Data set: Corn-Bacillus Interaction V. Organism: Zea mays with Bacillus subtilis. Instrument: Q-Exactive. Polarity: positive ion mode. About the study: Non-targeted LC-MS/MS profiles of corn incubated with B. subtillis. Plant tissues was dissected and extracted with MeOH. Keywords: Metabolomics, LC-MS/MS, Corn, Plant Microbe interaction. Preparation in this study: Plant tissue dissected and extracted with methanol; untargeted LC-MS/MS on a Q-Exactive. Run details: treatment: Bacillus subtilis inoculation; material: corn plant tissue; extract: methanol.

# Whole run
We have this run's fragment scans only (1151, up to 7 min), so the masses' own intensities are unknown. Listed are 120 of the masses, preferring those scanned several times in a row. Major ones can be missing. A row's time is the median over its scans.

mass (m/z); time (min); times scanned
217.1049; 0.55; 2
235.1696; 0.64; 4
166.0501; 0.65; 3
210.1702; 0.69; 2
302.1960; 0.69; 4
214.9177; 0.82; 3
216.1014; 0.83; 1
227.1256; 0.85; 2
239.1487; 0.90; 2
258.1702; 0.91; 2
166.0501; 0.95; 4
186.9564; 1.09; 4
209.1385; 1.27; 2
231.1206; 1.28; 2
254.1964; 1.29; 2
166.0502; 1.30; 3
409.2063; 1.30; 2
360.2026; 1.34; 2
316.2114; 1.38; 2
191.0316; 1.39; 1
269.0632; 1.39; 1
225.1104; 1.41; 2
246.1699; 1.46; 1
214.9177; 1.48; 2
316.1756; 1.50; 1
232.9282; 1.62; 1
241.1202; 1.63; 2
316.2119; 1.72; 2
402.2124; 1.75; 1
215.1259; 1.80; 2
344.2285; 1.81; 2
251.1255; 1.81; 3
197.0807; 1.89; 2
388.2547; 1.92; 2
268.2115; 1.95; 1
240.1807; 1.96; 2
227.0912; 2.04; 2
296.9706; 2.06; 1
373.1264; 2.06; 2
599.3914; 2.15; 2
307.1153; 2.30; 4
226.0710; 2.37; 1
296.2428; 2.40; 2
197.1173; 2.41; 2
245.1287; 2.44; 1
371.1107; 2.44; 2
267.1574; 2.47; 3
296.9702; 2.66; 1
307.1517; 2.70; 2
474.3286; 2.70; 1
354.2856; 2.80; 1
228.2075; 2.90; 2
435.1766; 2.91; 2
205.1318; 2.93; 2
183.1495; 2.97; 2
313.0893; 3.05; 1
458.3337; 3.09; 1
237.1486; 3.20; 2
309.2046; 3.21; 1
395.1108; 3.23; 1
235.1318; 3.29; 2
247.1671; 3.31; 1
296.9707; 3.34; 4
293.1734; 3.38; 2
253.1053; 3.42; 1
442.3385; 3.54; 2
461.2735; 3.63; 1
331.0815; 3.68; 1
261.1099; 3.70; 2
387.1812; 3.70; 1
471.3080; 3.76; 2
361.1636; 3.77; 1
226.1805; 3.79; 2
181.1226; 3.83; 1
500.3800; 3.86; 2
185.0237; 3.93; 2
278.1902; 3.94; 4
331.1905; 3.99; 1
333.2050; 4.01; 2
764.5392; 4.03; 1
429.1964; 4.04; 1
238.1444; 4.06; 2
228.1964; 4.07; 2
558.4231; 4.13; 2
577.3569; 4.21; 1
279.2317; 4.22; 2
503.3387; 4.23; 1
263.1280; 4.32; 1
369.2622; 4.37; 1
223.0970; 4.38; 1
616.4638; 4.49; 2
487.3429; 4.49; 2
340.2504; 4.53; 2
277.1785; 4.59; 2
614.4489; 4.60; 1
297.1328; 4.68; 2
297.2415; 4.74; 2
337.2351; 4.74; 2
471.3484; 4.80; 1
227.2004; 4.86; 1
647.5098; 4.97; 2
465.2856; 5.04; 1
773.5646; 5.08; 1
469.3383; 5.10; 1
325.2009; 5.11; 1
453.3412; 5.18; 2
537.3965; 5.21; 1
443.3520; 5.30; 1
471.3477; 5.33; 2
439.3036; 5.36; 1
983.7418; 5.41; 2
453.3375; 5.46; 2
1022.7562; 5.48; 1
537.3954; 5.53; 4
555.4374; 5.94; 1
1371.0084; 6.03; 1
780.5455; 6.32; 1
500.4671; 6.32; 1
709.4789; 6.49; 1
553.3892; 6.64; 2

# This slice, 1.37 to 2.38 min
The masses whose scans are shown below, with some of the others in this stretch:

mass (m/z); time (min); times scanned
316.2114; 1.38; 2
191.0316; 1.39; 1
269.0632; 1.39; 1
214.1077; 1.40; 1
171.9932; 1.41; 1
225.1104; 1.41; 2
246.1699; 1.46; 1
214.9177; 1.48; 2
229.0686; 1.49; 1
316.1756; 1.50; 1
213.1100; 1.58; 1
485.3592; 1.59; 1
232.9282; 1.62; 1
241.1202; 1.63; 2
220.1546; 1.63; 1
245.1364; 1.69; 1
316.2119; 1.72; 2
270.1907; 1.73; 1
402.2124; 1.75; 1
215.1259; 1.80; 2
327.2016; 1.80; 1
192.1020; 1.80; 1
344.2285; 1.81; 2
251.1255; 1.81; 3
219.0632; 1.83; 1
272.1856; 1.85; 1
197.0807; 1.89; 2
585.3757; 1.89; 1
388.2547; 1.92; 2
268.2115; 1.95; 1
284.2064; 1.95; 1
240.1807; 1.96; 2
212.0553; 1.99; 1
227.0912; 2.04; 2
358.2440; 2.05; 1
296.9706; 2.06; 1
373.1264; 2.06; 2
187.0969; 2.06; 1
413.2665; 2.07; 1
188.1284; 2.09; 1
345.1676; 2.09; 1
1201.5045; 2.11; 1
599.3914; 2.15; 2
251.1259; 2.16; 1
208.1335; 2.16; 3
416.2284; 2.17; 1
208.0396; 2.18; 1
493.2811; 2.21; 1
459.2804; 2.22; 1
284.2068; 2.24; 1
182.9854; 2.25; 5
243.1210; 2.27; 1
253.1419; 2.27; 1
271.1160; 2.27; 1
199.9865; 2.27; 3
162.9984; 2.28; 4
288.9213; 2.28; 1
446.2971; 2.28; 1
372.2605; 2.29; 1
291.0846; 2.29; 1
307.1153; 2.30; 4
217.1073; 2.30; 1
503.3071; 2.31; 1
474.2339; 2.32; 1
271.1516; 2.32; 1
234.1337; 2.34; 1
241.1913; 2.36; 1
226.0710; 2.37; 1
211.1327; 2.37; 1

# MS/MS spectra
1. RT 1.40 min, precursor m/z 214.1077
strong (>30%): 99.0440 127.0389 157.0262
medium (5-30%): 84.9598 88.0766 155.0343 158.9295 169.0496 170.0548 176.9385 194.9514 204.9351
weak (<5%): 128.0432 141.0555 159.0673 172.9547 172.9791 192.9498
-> The ion is C10H16NO4+. This scan alone may not settle the call.
Peak assignments: 88.0766 C4H10NO+ loss of C6H6O3 | 99.0440 C5H7O2+ loss of C5H9NO2 | 127.0389 C6H7O3+ loss of C4H9NO | 155.0343 C7H7O4+ loss of C3H9N | 169.0496 C8H9O4+ loss of C2H7N

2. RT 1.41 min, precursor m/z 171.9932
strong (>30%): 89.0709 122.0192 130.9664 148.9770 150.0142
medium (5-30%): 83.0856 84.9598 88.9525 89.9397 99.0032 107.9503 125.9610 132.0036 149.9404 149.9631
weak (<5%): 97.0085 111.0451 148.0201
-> Likely iron adduct ion: FeC4H8N2O2+.

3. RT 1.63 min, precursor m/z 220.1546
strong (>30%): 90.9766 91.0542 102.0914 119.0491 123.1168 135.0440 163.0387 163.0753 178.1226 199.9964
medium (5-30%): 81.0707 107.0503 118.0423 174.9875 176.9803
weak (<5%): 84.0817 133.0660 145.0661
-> Tentative composition C10H22NO4+. Another ion of the same compound would help confirm this. Much of the strong signal is not assigned to this ion.

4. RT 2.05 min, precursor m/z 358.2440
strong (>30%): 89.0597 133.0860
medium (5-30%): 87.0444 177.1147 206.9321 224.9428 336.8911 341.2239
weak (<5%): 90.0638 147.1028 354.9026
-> C15H36NO8+; most likely C15H32O8 as [M+NH4]+. No structure assigned. Class: Organooxygen compounds.
Peak assignments: 87.0444 C4H7O2+ | 89.0597 C4H9O2+ | 133.0860 C6H13O3+ | 177.1147 C11H15NO+•

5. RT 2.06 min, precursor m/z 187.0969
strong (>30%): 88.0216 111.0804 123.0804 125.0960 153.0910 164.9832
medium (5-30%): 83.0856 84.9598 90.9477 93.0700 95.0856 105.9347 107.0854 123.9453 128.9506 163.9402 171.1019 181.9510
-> C9H15O4+; most likely C9H14O4 as [M+H]+. No structure assigned.
Peak assignments: 83.0856 C6H11+ loss of C3H4O4 | 93.0700 C7H9+ loss of C2H6O4 | 95.0856 C7H11+ loss of C2H4O4 | 107.0854 C8H11+ loss of CH4O4 | 111.0804 C7H11O+ loss of C2H4O3 | 123.0804 C8H11O+ loss of CH2O2 + H2O | 125.0960 C8H13O+ loss of CH2O3

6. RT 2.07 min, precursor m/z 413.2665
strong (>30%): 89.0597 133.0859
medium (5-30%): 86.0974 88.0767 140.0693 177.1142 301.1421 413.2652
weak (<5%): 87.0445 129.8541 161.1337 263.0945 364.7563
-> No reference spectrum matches. Formula: undetermined. By mass alone: 89.0597 C4H9O2+, 88.0767 C4H10NO+, 86.0974 C5H12N+. Often a marker: 89.0597 (polyethylene glycol unit); isomers are possible.

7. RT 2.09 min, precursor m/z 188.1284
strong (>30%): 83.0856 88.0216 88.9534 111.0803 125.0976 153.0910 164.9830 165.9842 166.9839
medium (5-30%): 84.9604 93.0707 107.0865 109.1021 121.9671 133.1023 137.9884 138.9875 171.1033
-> The ion is C9H18NO3+. This scan alone may not settle the call.

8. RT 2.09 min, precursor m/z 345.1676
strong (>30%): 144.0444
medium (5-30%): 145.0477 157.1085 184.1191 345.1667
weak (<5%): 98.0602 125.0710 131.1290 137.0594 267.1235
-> Level 3: related to the [M+H]+ ion of N-[4-[[2-(hydroxyamino)-2-iminoethanimidoyl]amino]butyl]-2-(1-hydroxyindol-3-yl)-2-oxoacetamide, N=C(NCCCCNC(=O)C(=O)c1cn(O)c2ccccc12)C(N)=NO, with -O (-15.9949 Da). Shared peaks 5, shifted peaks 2. Likely C16H20N6O3, observed as [M+H]+. The formula is firmer than the structure.
Peak assignments: 125.0710 C6H9N2O+ | 131.1290 C5H15N4+ | 144.0444 C9H6NO+ | 157.1085 C6H13N4O+ loss of C10H8N2O2 | 184.1191 C7H14N5O+ loss of C9H7NO2 | 267.1235 C15H15N4O+ loss of CH6N2O2 | 345.1667 C16H21N6O3+ (precursor)

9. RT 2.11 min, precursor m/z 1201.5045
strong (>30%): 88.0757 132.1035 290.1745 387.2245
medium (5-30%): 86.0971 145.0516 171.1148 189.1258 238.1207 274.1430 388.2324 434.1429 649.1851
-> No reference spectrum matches. Formula: undetermined. By mass alone: 88.0757 C4H10NO+, 86.0971 C5H12N+.

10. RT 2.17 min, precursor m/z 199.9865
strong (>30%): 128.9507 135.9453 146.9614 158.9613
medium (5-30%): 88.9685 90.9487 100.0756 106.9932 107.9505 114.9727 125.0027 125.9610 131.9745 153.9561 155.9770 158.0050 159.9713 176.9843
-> Likely inorganic or metal-containing ion.

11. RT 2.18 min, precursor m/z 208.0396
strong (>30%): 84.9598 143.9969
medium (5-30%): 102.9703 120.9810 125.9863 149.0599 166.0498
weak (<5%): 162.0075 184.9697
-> Likely calcium adduct ion: CaC7H10N3O2+. This scan alone may not settle the call.

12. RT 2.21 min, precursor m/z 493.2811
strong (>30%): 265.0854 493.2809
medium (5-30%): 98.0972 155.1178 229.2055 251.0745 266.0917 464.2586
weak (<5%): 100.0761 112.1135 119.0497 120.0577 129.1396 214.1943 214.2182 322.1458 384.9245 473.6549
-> [M+H]+ of C28H36N4O4; a weak lead is O=C1C2c3cc(ccc3OC2c2ccc(O)cc2)C2CC(O)=NCCCN1CCCCNCCCN2 or something close to it.
Chance of each structure for C28H36N4O4 [M+H]+: 35% O=C1C2c3cc(ccc3OC2c2ccc(O)cc2)C2CC(O)=NCCCN1CCCCNCCCN2 | 12% O=C1CC2NCCCNCCCCN(CCCN1)C(=O)C=Cc1ccc(O)c(c1)Oc1ccc2cc1 | 11% O=C1CC2NCCCNCCCCN(CCCN1)C(=O)C1c3c(cccc32)OC1c1ccc(O)cc1 | 6% O=C1CC2NCCCCNCCCN(CCCN1)C(=O)C1c3cc2ccc3OC1c1ccc(O)cc1 | 36% none of these
Peak assignments: 98.0972 C6H12N+ | 100.0761 C5H10NO+ | 119.0497 C8H7O+ | 120.0577 C8H8O+• | 129.1396 C7H17N2+ | 155.1178 C8H15N2O+ | 265.0854 C17H13O3+ | 322.1458 C20H20NO3+ loss of C8H17N3O | 493.2809 C28H37N4O4+ (precursor)

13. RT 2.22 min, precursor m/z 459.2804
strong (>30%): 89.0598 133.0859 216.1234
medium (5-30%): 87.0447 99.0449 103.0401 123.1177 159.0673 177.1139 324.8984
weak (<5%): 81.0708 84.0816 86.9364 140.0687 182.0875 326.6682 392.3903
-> [M+H]+ of C20H42O11, probably decaethylene glycol, OCCOCCOCCOCCOCCOCCOCCOCCOCCOCCO. Class: Organooxygen compounds. This scan alone may not settle the call.
Chance of each structure for C20H42O11 [M+H]+: 70% decaethylene glycol, OCCOCCOCCOCCOCCOCCOCCOCCOCCOCCO | 30% none of these
Peak assignments: 81.0708 C6H9+ | 87.0447 C4H7O2+ | 89.0598 C4H9O2+ | 99.0449 C5H7O2+ | 123.1177 C9H15+ | 133.0859 C6H13O3+

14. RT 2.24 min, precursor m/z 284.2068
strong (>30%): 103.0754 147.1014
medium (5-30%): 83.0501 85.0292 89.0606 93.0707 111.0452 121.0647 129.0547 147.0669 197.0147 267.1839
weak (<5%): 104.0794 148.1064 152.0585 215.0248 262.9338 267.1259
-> [M+NH4]+ of C12H26O6, probably 2,5,8,11,14,17-Hexaoxaoctadecane, COCCOCCOCCOCCOCCOC.
Chance of each structure for C12H26O6 [M+NH4]+: 75% 2,5,8,11,14,17-Hexaoxaoctadecane, COCCOCCOCCOCCOCCOC | 25% none of these
Peak assignments: 83.0501 C5H7O+ | 85.0292 C4H5O2+ | 89.0606 C4H9O2+ | 93.0707 C7H9+ | 103.0754 C5H11O2+ | 121.0647 C8H9O+ | 129.0547 C6H9O3+ | 147.1014 C7H15O3+

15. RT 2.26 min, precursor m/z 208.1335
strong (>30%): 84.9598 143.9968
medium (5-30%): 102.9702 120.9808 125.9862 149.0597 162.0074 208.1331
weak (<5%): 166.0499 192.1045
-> Tentative composition C12H18NO2+. Much of the strong signal is not assigned to this ion.

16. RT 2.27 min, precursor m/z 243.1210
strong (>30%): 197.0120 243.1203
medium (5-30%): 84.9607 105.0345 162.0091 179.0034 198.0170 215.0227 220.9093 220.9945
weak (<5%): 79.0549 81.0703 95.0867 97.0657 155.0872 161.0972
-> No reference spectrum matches. Formula: undetermined. By mass alone: 79.0549 C6H7+.

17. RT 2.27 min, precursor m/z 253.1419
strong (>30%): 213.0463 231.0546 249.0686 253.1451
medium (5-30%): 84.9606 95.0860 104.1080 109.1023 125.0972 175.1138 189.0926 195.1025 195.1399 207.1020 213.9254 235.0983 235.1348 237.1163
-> Tentative composition C14H21O4+. The call may need more than this one scan. Much of the strong signal is not assigned to this ion.

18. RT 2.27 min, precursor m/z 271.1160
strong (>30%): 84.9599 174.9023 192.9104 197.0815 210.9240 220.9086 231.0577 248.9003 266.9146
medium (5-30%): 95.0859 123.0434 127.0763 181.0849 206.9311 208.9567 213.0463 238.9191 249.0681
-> Likely inorganic or metal-containing ion. This scan alone may not settle the call.

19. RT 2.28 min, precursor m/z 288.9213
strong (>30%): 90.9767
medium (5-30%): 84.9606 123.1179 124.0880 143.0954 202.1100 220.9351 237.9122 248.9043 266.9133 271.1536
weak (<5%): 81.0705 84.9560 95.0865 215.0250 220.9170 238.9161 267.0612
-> Likely inorganic or metal-containing ion. This scan alone may not settle the call.

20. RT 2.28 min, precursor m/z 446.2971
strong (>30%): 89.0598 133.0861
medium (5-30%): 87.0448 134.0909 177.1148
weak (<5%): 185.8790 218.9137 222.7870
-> The ion is C19H44NO10+.
Peak assignments: 87.0448 C4H7O2+ | 89.0598 C4H9O2+ | 133.0861 C6H13O3+ | 177.1148 C11H15NO+•

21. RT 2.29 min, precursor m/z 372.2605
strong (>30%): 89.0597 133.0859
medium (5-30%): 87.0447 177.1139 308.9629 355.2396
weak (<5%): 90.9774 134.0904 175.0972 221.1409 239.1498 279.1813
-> C16H38NO8+; most likely C16H34O8 as [M+NH4]+. No structure assigned. Class: Organooxygen compounds.
Peak assignments: 87.0447 C4H7O2+ | 89.0597 C4H9O2+ | 133.0859 C6H13O3+ | 239.1498 C10H23O6+ loss of C6H15NO2

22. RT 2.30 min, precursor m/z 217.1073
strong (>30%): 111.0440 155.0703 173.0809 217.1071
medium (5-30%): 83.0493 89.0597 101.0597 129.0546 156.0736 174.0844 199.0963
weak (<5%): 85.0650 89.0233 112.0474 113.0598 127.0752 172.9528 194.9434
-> The ion is C10H17O5+.
Peak assignments: 83.0493 C5H7O+ loss of C5H10O4 | 89.0597 C4H9O2+ loss of C6H8O3 | 101.0597 C5H9O2+ loss of C5H8O3 | 111.0440 C6H7O2+ loss of C4H10O3 | 127.0752 C7H11O2+ loss of C3H6O3 | 129.0546 C6H9O3+ loss of C4H8O2 | 155.0703 C8H11O3+ loss of C2H6O2 | 173.0809 C8H13O4+ loss of C2H4O | 199.0963 C10H15O4+ loss of H2O | 217.1071 C10H17O5+ (precursor)

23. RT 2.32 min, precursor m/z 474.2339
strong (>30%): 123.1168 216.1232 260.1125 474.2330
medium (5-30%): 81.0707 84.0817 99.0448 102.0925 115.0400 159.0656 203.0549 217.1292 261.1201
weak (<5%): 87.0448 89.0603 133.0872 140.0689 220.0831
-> Tentative composition C22H36NO10+.
Peak assignments: 81.0707 C6H9+ | 84.0817 C5H10N+ | 99.0448 C5H7O2+ | 115.0400 C5H7O3+ | 123.1168 C9H15+ | 159.0656 C7H11O4+ | 203.0549 C8H11O6+ | 216.1232 C10H18NO4+ | 260.1125 C11H18NO6+ | 474.2330 C22H36NO10+ (precursor)

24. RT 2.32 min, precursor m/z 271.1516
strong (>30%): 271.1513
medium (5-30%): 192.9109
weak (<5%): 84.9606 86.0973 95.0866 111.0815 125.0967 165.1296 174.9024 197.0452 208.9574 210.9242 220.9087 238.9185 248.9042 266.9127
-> Likely inorganic or metal-containing ion.

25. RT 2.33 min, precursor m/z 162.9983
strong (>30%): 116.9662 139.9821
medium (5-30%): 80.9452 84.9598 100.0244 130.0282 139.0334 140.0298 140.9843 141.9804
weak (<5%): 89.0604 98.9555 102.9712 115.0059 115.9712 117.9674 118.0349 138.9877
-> Likely inorganic or metal-containing ion.

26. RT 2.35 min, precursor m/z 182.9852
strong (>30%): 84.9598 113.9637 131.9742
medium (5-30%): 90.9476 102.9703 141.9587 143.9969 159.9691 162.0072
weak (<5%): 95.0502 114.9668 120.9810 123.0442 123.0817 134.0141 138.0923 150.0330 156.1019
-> Likely inorganic or metal-containing ion.

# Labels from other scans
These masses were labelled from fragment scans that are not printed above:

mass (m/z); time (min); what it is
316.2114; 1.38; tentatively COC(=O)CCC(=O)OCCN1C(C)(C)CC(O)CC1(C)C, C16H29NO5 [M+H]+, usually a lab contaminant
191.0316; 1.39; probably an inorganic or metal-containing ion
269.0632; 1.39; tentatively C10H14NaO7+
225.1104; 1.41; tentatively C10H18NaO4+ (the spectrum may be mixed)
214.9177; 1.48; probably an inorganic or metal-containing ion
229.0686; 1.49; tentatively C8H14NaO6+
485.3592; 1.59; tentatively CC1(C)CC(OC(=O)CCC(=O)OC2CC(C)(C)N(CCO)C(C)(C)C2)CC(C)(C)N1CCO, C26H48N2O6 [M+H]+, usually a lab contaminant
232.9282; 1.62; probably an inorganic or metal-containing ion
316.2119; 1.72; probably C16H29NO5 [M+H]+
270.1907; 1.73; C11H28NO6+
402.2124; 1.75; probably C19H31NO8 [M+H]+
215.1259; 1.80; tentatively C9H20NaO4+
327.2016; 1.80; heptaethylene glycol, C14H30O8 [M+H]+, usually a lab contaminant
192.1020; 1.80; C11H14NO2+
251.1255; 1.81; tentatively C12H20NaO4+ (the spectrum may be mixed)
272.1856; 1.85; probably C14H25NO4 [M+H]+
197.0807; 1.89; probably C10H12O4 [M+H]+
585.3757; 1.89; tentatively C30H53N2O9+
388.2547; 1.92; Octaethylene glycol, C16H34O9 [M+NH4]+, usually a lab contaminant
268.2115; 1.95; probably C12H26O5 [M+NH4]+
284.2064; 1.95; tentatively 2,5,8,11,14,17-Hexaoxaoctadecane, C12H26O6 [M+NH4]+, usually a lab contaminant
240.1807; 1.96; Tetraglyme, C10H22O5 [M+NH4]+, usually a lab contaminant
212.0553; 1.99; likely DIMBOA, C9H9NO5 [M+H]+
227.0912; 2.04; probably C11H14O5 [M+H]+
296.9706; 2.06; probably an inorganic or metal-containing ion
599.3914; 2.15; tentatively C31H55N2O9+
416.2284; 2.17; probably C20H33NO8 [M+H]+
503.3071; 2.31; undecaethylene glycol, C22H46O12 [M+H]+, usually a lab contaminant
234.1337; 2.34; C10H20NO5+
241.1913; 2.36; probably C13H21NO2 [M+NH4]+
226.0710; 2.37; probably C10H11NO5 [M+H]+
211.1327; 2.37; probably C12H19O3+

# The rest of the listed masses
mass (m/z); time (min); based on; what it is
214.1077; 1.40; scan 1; probably C10H16NO4+
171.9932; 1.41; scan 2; probably an iron adduct ion
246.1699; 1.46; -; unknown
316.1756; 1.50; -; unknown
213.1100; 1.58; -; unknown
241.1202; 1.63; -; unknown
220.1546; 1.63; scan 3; tentatively C10H22NO4+ (the spectrum may be mixed)
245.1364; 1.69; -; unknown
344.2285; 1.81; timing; probably [M+NH4]+ of the molecule that gives 327.2016 (heptaethylene glycol), usually a lab contaminant
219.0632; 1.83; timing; probably [M+Na]+ of the molecule that gives 197.0807 (C10H12O4)
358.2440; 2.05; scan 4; probably C15H32O8 [M+NH4]+
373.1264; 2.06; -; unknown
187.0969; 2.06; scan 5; probably C9H14O4 [M+H]+
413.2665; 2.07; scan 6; unknown
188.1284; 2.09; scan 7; probably C9H18NO3+
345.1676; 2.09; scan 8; probably C16H20N6O3 [M+H]+
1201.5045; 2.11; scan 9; unknown
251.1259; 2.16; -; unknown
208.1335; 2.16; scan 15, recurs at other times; tentatively C12H18NO2+ (the spectrum may be mixed) (perhaps background, or a peak's tail)
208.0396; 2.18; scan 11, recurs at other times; probably a calcium adduct ion (perhaps background, or a peak's tail)
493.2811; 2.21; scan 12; tentatively O=C1C2c3cc(ccc3OC2c2ccc(O)cc2)C2CC(O)=NCCCN1CCCCNCCCN2 or an isomer, C28H36N4O4 [M+H]+
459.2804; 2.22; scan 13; likely decaethylene glycol, C20H42O11 [M+H]+, usually a lab contaminant
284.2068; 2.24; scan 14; likely 2,5,8,11,14,17-Hexaoxaoctadecane, C12H26O6 [M+NH4]+, usually a lab contaminant
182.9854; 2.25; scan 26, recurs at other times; probably an inorganic or metal-containing ion (perhaps background, or a peak's tail)
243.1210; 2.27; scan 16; unknown
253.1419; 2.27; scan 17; tentatively C14H21O4+ (the spectrum may be mixed)
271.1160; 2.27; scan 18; probably an inorganic or metal-containing ion
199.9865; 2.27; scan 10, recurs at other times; probably an inorganic or metal-containing ion (perhaps background, or a peak's tail)
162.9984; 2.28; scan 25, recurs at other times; probably an inorganic or metal-containing ion (perhaps background, or a peak's tail)
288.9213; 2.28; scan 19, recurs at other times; probably an inorganic or metal-containing ion (perhaps background, or a peak's tail)
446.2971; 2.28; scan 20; C19H44NO10+
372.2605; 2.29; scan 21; probably C16H34O8 [M+NH4]+
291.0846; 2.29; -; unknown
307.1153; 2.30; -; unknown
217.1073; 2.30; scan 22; C10H17O5+
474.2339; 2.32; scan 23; tentatively C22H36NO10+
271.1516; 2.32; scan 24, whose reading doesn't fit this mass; unknown

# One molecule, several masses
- At 1.80 min, 2 masses probably come from one molecule, heptaethylene glycol (C14H30O8), usually a lab contaminant: 327.2016 [M+H]+ and 344.2285 [M+NH4]+.
- At 1.89 min, 2 masses probably come from one molecule, C10H12O4: 197.0807 [M+H]+ and 219.0632 [M+Na]+.